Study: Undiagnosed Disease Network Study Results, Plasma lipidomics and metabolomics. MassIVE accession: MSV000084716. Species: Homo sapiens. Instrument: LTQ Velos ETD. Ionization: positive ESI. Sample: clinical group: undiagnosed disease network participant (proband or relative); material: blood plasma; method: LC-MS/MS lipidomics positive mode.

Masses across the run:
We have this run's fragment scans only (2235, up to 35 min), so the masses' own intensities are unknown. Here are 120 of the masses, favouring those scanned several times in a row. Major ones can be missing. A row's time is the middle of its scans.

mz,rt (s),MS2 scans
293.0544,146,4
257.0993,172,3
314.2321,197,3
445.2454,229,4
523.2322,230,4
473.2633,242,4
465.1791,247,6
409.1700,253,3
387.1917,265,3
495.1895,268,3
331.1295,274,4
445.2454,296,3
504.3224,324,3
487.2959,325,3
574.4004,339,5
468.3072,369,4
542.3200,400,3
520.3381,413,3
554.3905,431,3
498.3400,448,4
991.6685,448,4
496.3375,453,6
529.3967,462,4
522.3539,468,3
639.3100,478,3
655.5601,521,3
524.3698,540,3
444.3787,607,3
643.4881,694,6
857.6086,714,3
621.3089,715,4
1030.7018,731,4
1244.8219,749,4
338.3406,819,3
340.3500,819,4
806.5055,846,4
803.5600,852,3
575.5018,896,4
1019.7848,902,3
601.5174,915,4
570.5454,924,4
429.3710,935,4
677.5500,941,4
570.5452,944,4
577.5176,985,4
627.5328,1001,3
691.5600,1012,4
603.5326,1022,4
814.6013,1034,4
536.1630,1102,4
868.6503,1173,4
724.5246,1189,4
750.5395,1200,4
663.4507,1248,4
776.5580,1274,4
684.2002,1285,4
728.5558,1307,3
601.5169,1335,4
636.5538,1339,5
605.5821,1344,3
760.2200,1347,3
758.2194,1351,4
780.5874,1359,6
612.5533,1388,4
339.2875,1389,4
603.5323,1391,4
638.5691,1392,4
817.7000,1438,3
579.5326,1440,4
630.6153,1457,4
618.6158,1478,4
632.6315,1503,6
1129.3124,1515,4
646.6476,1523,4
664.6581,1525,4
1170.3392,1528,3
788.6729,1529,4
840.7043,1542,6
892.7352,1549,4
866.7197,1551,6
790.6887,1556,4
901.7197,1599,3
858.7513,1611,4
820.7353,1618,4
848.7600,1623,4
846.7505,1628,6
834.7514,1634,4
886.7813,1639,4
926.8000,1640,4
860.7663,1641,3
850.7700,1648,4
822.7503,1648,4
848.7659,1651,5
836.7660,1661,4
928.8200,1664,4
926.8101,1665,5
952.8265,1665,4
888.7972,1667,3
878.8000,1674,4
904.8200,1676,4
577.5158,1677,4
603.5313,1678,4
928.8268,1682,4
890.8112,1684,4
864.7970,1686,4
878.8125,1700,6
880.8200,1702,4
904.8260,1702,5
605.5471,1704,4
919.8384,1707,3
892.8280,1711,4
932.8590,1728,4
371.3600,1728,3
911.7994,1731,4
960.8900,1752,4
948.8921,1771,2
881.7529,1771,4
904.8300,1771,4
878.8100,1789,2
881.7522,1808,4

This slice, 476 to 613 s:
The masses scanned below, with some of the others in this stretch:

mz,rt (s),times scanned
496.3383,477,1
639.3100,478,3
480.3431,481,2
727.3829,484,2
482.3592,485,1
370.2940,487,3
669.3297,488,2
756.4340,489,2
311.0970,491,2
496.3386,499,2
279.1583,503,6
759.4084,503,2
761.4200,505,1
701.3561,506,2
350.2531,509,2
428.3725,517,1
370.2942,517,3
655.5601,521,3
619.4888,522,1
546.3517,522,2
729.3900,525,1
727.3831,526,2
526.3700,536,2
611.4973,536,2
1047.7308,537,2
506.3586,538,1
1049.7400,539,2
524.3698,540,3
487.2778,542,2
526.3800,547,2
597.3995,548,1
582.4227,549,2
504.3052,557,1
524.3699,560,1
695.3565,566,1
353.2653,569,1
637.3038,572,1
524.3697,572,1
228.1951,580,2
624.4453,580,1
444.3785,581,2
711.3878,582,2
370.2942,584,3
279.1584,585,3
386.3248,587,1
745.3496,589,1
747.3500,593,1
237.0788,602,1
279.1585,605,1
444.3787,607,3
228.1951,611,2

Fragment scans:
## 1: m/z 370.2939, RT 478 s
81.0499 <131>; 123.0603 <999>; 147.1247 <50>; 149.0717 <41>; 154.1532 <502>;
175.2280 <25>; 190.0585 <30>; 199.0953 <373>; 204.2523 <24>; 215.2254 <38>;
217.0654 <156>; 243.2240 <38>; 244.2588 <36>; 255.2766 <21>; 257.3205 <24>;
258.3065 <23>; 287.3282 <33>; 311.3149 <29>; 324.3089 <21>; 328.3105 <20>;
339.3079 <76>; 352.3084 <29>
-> Ion formula probably C21H40NO4+. Some main peaks are unassigned, so the spectrum may be mixed.

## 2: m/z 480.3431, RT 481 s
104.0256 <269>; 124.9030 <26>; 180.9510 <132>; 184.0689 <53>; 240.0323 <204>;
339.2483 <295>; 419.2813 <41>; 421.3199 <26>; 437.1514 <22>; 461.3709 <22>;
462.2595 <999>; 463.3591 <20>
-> Ion formula C24H51NO6P+; adduct and structure open. A better scan would help confirm this. Some main peaks are unassigned, so the spectrum may be mixed.

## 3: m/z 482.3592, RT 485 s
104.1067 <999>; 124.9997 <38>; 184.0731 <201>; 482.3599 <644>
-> Probably LPC O-16:0, C24H52NO6P, as [M+H]+. Confidence 0.84.
Assigned peaks:
- 482.3599 precursor
- 184.0731 C5H15NO4P+
- 104.1067 C5H14NO+

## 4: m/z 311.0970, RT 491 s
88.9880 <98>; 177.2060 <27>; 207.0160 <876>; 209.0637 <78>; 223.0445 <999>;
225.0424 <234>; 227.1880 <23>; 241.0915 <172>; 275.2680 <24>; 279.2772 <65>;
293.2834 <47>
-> Likely siloxane background ion. A better scan would help confirm this. Confidence 0.93.

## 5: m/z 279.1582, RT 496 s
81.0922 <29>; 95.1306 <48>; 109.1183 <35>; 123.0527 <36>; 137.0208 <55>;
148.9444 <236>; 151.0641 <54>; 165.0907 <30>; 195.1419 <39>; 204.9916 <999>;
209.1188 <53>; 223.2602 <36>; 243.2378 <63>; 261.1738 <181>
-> Ion formula C16H23O4+; adduct and structure open. A better scan would help confirm this. Some main peaks are unassigned, so the spectrum may be mixed.

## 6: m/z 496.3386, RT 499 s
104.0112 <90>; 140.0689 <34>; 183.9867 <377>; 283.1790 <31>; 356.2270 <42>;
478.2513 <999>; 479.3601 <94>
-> Ion formula probably C24H51NO7P+. Some main peaks are unassigned, so the spectrum may be mixed.

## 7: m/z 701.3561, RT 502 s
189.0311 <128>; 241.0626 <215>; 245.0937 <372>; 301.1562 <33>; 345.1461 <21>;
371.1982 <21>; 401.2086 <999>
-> Ion formula probably C35H59O10P2+. Confidence 0.75.
Assigned peaks:
- 401.2086 C20H34O6P+
- 245.0937 C11H18O4P+
- 241.0626 C11H14O4P+
- 189.0311 C7H10O4P+

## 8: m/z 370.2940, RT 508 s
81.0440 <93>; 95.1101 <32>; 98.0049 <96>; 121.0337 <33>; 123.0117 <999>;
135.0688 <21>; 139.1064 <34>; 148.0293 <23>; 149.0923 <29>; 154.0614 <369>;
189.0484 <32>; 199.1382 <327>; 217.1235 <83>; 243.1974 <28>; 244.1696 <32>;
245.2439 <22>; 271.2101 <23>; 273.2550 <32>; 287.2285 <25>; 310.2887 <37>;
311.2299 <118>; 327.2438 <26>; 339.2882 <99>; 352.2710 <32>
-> Ion formula probably C21H40NO4+. A better scan would help confirm this. Some main peaks are unassigned, so the spectrum may be mixed.

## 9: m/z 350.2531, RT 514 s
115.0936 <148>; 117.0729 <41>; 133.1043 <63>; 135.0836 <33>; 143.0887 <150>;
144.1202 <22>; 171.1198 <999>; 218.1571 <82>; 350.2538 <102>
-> Tentative formulas, best first: C18H40NOS2+ 0.12. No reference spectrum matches.

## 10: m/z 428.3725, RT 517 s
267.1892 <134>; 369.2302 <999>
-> Ion formula probably C25H50NO4+. A better scan would help confirm this. Some main peaks are unassigned, so the spectrum may be mixed.

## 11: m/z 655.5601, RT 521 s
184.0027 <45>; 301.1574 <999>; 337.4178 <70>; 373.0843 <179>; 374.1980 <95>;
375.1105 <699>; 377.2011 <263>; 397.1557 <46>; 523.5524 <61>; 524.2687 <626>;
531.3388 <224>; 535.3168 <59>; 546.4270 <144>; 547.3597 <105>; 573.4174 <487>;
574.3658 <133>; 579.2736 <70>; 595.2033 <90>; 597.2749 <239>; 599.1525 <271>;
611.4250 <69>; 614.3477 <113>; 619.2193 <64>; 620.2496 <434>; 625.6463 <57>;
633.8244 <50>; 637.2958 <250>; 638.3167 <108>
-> Ion formula probably C38H75N2O6+. A better scan would help confirm this.

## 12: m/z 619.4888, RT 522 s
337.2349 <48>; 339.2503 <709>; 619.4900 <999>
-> Ion formula probably C36H68NaO6+. Confidence 0.73.
Assigned peaks:
- 619.4900 precursor
- 339.2503 C18H36NaO4+

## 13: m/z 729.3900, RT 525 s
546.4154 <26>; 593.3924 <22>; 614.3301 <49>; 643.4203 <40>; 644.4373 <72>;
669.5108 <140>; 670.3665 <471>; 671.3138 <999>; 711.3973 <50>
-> Tentative formulas, best first: C37H58N2NaO11+ 0.13. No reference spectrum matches.

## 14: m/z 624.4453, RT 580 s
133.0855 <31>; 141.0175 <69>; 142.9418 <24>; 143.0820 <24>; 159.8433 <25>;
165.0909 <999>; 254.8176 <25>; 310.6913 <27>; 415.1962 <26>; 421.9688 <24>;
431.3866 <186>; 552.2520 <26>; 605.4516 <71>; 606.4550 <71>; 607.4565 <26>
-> Ion formula probably C35H62NO8+. A better scan would help confirm this. Confidence 0.76.
Structure candidates for C35H58O8 [M+NH4]+, most likely first:
- Cc1c(C)c2c(c(C)c1OC1OC(C(=O)O)C(O)C(O)C1O)CCC(C)(CCCC(C)CCCC(C)CCCC(C)C)O2 (in silico): 10%
- none of these: 90%
Assigned peaks:
- 431.3866 C29H51O2+ (C6H11NO6 lost)
- 165.0909 C10H13O2+
- 141.0175 C6H5O4+

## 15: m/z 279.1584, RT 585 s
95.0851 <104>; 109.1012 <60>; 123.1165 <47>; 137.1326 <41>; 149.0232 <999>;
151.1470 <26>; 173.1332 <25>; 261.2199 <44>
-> Tentatively Dibutyl phthalate, CCCCOC(=O)c1ccccc1C(=O)OCCCC or a related isomer (C16H22O4, [M+H]+). Confidence 0.51. Likely class: Benzene and substituted derivatives.
Assigned peaks:
- 149.0232 C8H5O3+ (C8H18O lost)
- 137.1326 C10H17+ (C6H6O4 lost)
- 123.1165 C9H15+ (C7H8O4 lost)
- 109.1012 C8H13+ (C8H10O4 lost)
- 95.0851 C7H11+ (C9H12O4 lost)

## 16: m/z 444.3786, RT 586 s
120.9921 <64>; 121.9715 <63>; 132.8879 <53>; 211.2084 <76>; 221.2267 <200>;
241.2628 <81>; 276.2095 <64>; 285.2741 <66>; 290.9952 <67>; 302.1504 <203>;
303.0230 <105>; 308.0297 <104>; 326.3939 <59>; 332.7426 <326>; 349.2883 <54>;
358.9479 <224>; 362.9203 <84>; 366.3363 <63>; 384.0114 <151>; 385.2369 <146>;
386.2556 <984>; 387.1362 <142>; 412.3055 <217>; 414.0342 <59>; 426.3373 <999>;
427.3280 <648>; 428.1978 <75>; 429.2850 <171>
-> Likely siloxane background ion. A better scan would help confirm this. Confidence 0.93.

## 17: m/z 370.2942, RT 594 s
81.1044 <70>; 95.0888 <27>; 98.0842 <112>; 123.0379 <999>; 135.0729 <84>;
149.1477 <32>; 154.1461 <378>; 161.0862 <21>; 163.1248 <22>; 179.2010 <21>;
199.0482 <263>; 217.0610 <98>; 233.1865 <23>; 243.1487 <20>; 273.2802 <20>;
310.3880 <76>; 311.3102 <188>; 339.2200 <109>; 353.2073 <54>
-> Ion formula probably C21H40NO4+. A better scan would help confirm this. Some main peaks are unassigned, so the spectrum may be mixed.

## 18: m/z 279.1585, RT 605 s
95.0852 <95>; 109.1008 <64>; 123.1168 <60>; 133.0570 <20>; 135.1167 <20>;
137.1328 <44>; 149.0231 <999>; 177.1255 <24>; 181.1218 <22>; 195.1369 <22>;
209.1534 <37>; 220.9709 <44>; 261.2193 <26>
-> Tentatively Dibutyl phthalate, CCCCOC(=O)c1ccccc1C(=O)OCCCC or a related isomer (C16H22O4, [M+H]+). Confidence 0.50. Likely class: Benzene and substituted derivatives.
Assigned peaks:
- 149.0231 C8H5O3+ (C8H18O lost)
- 137.1328 C10H17+ (C6H6O4 lost)
- 123.1168 C9H15+ (C7H8O4 lost)
- 109.1008 C8H13+ (C8H10O4 lost)
- 95.0852 C7H11+ (C9H12O4 lost)

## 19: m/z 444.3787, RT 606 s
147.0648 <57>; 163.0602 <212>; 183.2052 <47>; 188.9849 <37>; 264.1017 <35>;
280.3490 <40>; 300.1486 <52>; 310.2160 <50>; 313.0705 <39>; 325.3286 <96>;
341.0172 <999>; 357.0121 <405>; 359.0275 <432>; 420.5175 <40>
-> Likely siloxane background ion. Confidence 0.95.

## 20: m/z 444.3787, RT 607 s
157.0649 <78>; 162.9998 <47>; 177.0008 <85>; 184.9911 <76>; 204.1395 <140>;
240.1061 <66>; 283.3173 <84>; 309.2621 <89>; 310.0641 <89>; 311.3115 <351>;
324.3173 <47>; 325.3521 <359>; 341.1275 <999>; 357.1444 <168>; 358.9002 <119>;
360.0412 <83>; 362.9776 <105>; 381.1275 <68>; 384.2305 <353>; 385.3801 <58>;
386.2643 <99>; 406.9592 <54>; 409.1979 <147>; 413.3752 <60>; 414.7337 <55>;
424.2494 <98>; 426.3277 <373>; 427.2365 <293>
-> Likely siloxane background ion. A better scan would help confirm this. Confidence 0.93.

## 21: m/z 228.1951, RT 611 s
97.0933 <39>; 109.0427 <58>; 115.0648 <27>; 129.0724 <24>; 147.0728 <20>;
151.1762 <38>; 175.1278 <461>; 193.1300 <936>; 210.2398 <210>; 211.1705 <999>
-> Ion formula probably C13H26NO2+. Some main peaks are unassigned, so the spectrum may be mixed.

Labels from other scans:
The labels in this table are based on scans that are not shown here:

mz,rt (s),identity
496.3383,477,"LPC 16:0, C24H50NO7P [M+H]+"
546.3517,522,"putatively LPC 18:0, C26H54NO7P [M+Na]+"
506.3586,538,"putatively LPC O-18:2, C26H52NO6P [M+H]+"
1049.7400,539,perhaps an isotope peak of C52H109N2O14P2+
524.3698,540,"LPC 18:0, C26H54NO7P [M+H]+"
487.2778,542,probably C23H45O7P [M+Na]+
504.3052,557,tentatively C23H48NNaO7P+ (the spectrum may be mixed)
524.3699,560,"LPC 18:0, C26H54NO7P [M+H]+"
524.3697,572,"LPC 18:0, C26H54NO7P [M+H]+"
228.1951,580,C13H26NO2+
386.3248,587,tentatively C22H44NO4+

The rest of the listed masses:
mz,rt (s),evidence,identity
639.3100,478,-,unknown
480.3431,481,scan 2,probably C24H51NO6P+ (the spectrum may be mixed)
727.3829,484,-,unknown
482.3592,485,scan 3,"likely LPC O-16:0, C24H52NO6P [M+H]+"
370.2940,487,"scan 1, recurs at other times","tentatively C21H40NO4+ (the spectrum may be mixed) (perhaps background, or a peak's tail)"
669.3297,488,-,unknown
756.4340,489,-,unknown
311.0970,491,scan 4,probably a siloxane background ion
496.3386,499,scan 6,tentatively C24H51NO7P+ (the spectrum may be mixed)
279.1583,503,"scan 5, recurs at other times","probably C16H23O4+ (the spectrum may be mixed) (perhaps background, or a peak's tail)"
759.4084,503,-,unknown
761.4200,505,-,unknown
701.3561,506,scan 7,tentatively C35H59O10P2+
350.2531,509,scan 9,unknown
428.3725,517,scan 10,tentatively C25H50NO4+ (the spectrum may be mixed)
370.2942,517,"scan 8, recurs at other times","tentatively C21H40NO4+ (the spectrum may be mixed) (perhaps background, or a peak's tail)"
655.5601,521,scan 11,tentatively C38H75N2O6+
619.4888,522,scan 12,tentatively C36H68NaO6+
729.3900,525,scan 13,unknown
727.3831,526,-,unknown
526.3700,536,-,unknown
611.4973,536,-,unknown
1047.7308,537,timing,probably [2M+H]+ of the molecule that gives 524.3698 (LPC 18:0)
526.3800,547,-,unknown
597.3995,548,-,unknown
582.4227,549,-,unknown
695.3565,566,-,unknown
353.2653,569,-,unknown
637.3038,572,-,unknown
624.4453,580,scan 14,tentatively C35H62NO8+
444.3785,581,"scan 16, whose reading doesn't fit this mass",unknown
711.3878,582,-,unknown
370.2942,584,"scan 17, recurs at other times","tentatively C21H40NO4+ (the spectrum may be mixed) (perhaps background, or a peak's tail)"
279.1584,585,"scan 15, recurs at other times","tentatively Dibutyl phthalate or an isomer, C16H22O4 [M+H]+, usually a lab contaminant (perhaps background, or a peak's tail)"
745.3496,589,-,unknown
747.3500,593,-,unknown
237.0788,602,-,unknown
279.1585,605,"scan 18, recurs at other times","tentatively Dibutyl phthalate or an isomer, C16H22O4 [M+H]+, usually a lab contaminant (perhaps background, or a peak's tail)"
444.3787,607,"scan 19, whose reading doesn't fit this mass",unknown
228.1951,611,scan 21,tentatively C13H26NO2+ (the spectrum may be mixed)

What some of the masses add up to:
- At 540 s, 2 masses probably come from one molecule, LPC 18:0 (C26H54NO7P): 524.3698 [M+H]+ and 1047.7308 [2M+H]+.